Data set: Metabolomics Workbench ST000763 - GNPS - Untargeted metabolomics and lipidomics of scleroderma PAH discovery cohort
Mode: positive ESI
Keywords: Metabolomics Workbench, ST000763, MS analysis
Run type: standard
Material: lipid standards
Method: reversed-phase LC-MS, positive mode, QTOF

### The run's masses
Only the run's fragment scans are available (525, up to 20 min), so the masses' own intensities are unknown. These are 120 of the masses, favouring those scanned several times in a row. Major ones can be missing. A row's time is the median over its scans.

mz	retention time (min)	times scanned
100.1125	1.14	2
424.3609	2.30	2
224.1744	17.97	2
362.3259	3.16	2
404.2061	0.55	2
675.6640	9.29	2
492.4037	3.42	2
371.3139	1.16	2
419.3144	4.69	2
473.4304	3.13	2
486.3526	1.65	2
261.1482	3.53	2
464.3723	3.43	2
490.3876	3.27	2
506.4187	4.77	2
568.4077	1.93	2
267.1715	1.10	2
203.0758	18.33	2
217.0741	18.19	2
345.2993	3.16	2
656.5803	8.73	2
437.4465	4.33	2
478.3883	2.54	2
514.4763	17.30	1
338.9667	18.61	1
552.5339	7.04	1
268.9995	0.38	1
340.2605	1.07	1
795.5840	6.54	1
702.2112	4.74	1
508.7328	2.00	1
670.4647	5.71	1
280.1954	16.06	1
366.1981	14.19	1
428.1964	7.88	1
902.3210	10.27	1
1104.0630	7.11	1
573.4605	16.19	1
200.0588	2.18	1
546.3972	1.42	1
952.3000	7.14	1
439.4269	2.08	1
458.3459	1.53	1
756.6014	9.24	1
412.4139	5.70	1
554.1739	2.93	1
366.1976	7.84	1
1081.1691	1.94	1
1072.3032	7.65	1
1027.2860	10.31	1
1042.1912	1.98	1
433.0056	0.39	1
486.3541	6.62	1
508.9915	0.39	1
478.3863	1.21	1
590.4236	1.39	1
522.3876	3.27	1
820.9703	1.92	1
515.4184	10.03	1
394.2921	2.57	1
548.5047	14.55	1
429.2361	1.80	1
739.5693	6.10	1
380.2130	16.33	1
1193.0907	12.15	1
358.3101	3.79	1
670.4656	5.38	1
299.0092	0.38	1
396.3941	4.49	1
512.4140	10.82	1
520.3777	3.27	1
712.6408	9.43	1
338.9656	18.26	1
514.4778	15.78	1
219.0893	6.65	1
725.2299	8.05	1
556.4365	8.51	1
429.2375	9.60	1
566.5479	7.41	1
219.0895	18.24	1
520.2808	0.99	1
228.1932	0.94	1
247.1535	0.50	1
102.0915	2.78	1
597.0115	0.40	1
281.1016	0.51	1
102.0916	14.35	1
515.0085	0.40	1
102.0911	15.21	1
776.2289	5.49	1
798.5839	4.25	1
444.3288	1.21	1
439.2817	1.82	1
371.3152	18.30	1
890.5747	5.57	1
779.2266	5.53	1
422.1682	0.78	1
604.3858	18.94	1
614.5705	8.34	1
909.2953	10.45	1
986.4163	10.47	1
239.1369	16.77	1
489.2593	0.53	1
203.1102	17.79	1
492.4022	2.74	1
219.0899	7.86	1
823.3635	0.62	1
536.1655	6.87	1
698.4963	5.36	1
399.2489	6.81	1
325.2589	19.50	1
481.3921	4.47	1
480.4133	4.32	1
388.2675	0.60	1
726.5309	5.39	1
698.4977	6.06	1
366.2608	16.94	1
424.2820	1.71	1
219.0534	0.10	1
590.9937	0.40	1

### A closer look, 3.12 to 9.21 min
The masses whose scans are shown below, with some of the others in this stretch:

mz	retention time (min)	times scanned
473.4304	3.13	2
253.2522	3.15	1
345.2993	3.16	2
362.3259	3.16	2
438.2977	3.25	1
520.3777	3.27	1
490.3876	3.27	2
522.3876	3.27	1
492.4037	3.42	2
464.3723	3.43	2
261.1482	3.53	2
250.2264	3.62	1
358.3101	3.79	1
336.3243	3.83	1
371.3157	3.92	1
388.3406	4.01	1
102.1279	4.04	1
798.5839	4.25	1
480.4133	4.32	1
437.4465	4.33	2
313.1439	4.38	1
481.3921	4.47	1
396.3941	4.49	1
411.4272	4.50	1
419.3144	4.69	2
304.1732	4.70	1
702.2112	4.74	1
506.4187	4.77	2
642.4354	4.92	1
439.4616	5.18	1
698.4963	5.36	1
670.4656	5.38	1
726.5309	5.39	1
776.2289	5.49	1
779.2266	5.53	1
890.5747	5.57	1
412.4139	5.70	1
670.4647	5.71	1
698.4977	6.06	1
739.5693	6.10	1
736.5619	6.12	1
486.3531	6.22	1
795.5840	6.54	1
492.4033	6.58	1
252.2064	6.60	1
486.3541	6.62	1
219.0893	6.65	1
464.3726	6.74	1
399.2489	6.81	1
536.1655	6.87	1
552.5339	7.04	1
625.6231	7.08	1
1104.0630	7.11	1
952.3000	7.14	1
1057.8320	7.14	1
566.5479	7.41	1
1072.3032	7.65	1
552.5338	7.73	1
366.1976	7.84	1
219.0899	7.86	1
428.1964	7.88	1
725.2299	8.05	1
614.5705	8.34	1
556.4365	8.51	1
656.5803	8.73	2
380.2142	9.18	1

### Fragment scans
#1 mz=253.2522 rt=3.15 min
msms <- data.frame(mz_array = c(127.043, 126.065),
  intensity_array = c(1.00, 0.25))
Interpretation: Best ion formula, uncertain: C17H33O+. Another ion of the same compound would help confirm this.

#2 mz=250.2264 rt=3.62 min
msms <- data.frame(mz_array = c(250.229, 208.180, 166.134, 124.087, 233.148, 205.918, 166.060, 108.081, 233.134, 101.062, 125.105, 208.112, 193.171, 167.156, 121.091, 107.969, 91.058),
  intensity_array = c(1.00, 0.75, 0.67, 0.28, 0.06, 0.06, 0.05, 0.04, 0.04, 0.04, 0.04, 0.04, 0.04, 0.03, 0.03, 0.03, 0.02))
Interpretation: Fragment formulas: 208.180 C12H22N3+, 166.134 C9H16N3+, 124.087 C6H10N3+, 108.081 C7H10N+. Likely formula C15H27N3 ([M+H]+, ion C15H28N3+).

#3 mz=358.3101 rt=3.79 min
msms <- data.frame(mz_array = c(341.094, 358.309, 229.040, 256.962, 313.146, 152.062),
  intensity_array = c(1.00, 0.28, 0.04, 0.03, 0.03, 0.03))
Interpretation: Best ion formula, uncertain: C22H41NNaO+. Another ion of the same compound would help confirm this. Much of the strong signal is not assigned to this ion.

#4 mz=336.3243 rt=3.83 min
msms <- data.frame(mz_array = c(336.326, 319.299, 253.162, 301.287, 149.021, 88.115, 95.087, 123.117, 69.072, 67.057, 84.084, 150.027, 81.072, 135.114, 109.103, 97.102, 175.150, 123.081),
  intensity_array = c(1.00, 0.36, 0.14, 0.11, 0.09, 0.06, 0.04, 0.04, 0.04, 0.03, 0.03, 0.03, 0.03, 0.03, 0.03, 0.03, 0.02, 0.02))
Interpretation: Best ion formula, uncertain: C22H42NO+.

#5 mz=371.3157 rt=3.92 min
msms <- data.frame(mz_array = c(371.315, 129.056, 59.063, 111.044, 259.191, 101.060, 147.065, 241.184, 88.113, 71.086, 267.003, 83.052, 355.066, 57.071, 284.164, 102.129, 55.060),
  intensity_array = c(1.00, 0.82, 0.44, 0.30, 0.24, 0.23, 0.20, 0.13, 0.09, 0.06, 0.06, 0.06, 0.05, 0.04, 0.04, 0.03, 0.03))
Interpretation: [M+H]+ of C22H42O4; best candidate, uncertain: Di(2-ethylhexyl) adipate, CCCCC(CC)COC(=O)CCCCC(=O)OCC(CC)CCCC.
Possible structures for C22H42O4 [M+H]+ (probability): Di(2-ethylhexyl) adipate, CCCCC(CC)COC(=O)CCCCC(=O)OCC(CC)CCCC (57%); Dioctyl adipate, CCCCCCCCOC(=O)CCCCC(=O)OCCCCCCCC (12%); bis(6-methylheptyl) hexanedioate, CC(C)CCCCCOC(=O)CCCCC(=O)OCCCCCC(C)C (4%); not listed (27%)

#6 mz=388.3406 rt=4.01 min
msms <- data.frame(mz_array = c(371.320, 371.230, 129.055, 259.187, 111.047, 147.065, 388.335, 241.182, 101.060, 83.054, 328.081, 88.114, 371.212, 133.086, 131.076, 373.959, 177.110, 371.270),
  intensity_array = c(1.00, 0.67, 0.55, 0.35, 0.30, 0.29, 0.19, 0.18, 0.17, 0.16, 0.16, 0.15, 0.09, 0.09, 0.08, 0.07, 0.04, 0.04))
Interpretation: Best ion formula, uncertain: C22H46NO4+. Another ion of the same compound would help confirm this. Much of the strong signal is not assigned to this ion.

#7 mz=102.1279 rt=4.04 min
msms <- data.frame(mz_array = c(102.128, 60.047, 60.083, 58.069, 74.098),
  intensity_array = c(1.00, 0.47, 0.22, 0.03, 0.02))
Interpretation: Best ion formula, uncertain: C6H16N+.

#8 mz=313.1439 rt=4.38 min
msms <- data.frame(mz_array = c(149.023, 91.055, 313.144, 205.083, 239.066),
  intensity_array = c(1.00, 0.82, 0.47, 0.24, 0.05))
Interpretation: Fragments: 149.023 C8H5O3+, 91.055 C7H7+. Likely Benzyl butyl phthalate, CCCCOC(=O)c1ccccc1C(=O)OCc1ccccc1 or a close isomer (C19H20O4, [M+H]+).
Possible structures for C19H20O4 [M+H]+ (probability): Benzyl butyl phthalate, CCCCOC(=O)c1ccccc1C(=O)OCc1ccccc1 (45%); not listed (55%)

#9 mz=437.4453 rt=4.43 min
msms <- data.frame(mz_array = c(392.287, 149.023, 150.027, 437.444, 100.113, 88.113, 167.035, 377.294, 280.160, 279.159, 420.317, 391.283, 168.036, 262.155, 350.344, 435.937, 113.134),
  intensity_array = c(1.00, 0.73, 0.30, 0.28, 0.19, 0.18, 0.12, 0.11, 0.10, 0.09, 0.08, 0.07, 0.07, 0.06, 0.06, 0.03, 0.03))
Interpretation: Best ion formula, uncertain: C28H57N2O+. A better scan would help confirm this.

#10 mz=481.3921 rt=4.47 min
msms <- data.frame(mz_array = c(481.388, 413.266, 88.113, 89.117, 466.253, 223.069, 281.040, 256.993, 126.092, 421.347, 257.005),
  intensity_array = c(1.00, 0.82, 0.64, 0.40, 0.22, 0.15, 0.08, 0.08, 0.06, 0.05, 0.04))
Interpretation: Best ion formula, uncertain: C29H53O5+. Another ion of the same compound would help confirm this.

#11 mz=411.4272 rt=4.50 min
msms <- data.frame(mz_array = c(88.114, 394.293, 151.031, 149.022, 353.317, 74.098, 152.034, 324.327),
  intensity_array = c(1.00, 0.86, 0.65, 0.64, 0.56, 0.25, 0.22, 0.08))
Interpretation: Best ion formula, uncertain: C26H55N2O+. A better scan would help confirm this.

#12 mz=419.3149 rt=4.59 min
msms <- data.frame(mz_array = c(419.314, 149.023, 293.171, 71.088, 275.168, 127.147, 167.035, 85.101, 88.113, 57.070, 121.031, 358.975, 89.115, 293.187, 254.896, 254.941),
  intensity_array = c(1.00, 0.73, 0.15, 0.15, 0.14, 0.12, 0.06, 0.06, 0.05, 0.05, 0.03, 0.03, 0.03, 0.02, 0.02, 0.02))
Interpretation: Likely formula C26H42O4 ([M+H]+, ion C26H43O4+). A better scan would help confirm this.
Possible structures for C26H42O4 [M+H]+ (probability): bis(4,5-dimethylheptyl) benzene-1,2-dicarboxylate, CCC(C)C(C)CCCOC(=O)c1ccccc1C(=O)OCCCC(C)C(C)CC (4%); Diisononyl phthalate, CC(C)CCCCCCOC(=O)c1ccccc1C(=O)OCCCCCCC(C)C (3%); bis(3,4,5-trimethylhexyl) benzene-1,2-dicarboxylate, CC(C)C(C)C(C)CCOC(=O)c1ccccc1C(=O)OCCC(C)C(C)C(C)C (3%); not listed (90%)

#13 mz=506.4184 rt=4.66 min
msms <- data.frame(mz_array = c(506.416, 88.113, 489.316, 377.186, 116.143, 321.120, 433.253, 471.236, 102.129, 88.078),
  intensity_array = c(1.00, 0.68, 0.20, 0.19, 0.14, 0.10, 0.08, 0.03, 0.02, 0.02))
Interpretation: Formula candidates: C31H56NO4+ 0.26. Low-mass fragments fit 116.143 C7H18N+, 88.113 C5H14N+.

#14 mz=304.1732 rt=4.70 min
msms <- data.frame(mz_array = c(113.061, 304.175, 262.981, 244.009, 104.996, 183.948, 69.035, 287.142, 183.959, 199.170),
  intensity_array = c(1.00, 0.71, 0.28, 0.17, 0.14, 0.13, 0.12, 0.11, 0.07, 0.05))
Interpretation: [M+NH4]+ of C14H22O6, probably C=C(C)C(=O)OCCOCCOCCOC(=O)C(=C)C.
Possible structures for C14H22O6 [M+NH4]+ (probability): C=C(C)C(=O)OCCOCCOCCOC(=O)C(=C)C (70%); not listed (30%)

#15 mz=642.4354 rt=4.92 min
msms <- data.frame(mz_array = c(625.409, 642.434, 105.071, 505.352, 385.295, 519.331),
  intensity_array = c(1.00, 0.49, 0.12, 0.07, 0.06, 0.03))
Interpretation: Fragments: 625.409 C38H57O7+, 505.352 C30H49O6+, 385.295 C22H41O5+, 105.071 C8H9+. Best ion formula, uncertain: C38H60NO7+.
Possible structures for C38H56O7 [M+NH4]+ (probability): CCCCCCCCCCCCCCCC(=O)OCC(O)C1OC(c2ccc(C)cc2)OC2COC(c3ccc(C)cc3)OC21 (in silico) (10%); not listed (90%)

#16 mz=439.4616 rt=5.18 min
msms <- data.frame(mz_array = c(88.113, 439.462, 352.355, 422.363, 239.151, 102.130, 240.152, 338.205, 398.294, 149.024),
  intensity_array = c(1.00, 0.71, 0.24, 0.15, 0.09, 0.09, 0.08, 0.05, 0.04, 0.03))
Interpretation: Composition C28H59N2O+; not identified further. A better scan would help confirm this.

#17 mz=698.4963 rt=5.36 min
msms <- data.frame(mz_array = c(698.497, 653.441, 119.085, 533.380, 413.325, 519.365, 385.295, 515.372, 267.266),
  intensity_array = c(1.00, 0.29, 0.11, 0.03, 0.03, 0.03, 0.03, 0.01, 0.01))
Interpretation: Formula candidates: C42H68NO7+ 0.31. Losses from the precursor: C2H7N to 653.441.

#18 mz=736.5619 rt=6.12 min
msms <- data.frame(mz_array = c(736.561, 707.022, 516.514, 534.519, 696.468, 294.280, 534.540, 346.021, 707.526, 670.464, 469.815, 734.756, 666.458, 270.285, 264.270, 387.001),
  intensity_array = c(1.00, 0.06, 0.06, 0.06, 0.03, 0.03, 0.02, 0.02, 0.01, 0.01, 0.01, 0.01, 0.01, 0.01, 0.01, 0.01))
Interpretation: Best ion formula, uncertain: C41H80NNaO6P+. Another ion of the same compound would help confirm this.

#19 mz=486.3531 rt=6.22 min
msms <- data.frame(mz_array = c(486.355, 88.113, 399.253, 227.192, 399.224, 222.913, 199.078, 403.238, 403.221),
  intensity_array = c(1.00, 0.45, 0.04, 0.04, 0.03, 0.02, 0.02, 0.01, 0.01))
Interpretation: Best ion formula, uncertain: C28H49NNaO4+. Another ion of the same compound would help confirm this.

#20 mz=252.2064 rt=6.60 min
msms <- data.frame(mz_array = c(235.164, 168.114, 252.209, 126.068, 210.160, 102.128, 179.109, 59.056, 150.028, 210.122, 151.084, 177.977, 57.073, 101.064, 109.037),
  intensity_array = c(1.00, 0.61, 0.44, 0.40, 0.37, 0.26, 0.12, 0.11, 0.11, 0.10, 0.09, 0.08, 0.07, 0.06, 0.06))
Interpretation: Losses from the precursor: C3H6 to 210.160. Low-mass fragments fit 102.128 C6H16N+.

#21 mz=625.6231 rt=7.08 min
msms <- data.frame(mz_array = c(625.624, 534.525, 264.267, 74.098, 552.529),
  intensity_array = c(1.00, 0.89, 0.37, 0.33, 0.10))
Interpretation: Formula candidates: C39H81N2O3+ 0.11. Low-mass fragments fit 74.098 C4H12N+.

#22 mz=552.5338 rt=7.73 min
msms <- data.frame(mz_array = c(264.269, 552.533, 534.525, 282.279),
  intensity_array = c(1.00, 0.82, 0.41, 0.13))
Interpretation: Assigned product ions: 534.525 C35H68NO2+, 282.279 C18H36NO+, 264.269 C18H34N+. Likely the lipid Cer 35:1;O2 (C35H69NO3, [M+H]+).

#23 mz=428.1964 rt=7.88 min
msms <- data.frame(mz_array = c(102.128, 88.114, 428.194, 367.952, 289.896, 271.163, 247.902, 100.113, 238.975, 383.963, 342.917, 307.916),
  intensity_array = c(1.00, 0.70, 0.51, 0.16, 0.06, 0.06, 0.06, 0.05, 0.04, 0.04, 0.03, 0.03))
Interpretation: Low-mass fragments fit 102.128 C6H16N+, 100.113 C6H14N+.

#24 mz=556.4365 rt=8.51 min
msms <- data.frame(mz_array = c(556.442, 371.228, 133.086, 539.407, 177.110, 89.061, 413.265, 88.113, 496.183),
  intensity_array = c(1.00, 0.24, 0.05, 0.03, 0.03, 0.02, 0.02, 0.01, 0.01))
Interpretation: Assigned product ions: 371.228 C16H35O9+, 133.086 C6H13O3+, 89.061 C4H9O2+. [M+NH4]+ of C28H58O9; a weak lead is Octaethylene glycol monododecyl ether, CCCCCCCCCCCCOCCOCCOCCOCCOCCOCCOCCOCCO or something close to it.
Possible structures for C28H58O9 [M+NH4]+ (probability): Octaethylene glycol monododecyl ether, CCCCCCCCCCCCOCCOCCOCCOCCOCCOCCOCCOCCO (41%); not listed (59%)

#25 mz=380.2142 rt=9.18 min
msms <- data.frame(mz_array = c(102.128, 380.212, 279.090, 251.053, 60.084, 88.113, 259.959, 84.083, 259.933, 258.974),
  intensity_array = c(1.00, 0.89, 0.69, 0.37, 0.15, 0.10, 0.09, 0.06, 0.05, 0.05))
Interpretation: Low-mass fragments fit 102.128 C6H16N+, 88.113 C5H14N+.

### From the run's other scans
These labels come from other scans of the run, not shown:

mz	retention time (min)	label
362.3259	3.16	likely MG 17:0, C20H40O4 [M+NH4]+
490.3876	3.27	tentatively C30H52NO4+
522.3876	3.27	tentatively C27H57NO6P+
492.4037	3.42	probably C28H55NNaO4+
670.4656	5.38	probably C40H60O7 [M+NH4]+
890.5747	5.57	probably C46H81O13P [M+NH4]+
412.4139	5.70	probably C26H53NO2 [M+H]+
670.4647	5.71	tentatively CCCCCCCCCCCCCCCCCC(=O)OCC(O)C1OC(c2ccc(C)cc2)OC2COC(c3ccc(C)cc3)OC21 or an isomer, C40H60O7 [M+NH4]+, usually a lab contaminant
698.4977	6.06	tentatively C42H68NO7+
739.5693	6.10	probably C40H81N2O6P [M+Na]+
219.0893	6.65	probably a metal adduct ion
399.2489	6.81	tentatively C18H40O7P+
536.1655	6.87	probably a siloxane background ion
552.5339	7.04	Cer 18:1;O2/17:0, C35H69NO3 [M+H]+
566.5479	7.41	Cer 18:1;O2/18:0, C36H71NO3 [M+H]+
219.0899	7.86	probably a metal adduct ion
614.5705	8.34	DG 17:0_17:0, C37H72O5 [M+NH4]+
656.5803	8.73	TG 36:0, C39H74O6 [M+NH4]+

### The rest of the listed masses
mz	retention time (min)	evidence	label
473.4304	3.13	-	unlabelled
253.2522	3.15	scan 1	tentatively C17H33O+
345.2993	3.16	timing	probably [M+H]+ of the molecule that gives 362.3259 (likely MG 17:0)
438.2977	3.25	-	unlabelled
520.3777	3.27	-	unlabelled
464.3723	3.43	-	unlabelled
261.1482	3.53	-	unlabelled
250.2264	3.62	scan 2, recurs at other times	probably C15H27N3 [M+H]+ (perhaps background, or a peak's tail)
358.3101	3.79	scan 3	tentatively C22H41NNaO+ (the spectrum may be mixed)
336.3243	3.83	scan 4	tentatively C22H42NO+
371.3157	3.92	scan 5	tentatively Di(2-ethylhexyl) adipate, C22H42O4 [M+H]+, usually a lab contaminant
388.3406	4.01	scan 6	tentatively C22H46NO4+ (the spectrum may be mixed)
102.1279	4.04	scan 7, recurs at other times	tentatively C6H16N+ (perhaps background, or a peak's tail)
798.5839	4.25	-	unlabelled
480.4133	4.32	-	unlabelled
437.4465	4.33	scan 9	tentatively C28H57N2O+
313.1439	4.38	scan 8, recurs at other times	likely Benzyl butyl phthalate or an isomer, C19H20O4 [M+H]+, usually a lab contaminant (perhaps background, or a peak's tail)
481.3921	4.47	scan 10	tentatively C29H53O5+
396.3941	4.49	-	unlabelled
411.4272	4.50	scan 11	tentatively C26H55N2O+
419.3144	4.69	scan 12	probably C26H42O4 [M+H]+
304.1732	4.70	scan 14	likely C=C(C)C(=O)OCCOCCOCCOC(=O)C(=C)C, C14H22O6 [M+NH4]+, usually a lab contaminant
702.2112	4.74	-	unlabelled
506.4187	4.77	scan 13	unlabelled
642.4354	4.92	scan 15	tentatively C38H60NO7+
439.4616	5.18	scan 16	probably C28H59N2O+
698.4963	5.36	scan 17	unlabelled
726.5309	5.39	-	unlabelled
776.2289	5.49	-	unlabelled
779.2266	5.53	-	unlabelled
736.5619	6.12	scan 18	tentatively C41H80NNaO6P+
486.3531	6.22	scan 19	tentatively C28H49NNaO4+
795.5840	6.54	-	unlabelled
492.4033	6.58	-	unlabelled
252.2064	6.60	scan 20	unlabelled
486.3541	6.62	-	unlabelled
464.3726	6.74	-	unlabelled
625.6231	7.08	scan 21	unlabelled
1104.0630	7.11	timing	probably [2M+H]+ of the molecule that gives 552.5339 (Cer 18:1;O2/17:0)
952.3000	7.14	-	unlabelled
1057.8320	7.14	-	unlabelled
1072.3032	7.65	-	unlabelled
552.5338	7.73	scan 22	likely Cer 35:1;O2, C35H69NO3 [M+H]+
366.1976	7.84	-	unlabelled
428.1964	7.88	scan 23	unlabelled
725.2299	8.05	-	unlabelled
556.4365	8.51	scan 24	tentatively Octaethylene glycol monododecyl ether or an isomer, C28H58O9 [M+NH4]+, usually a lab contaminant
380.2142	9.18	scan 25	unlabelled

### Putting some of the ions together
- At 3.16 min, 2 masses probably come from one molecule, likely MG 17:0 (C20H40O4): 362.3259 [M+NH4]+ and 345.2993 [M+H]+.
- At 7.04 min, 2 masses probably come from one molecule, Cer 18:1;O2/17:0 (C35H69NO3): 552.5339 [M+H]+ and 1104.0630 [2M+H]+.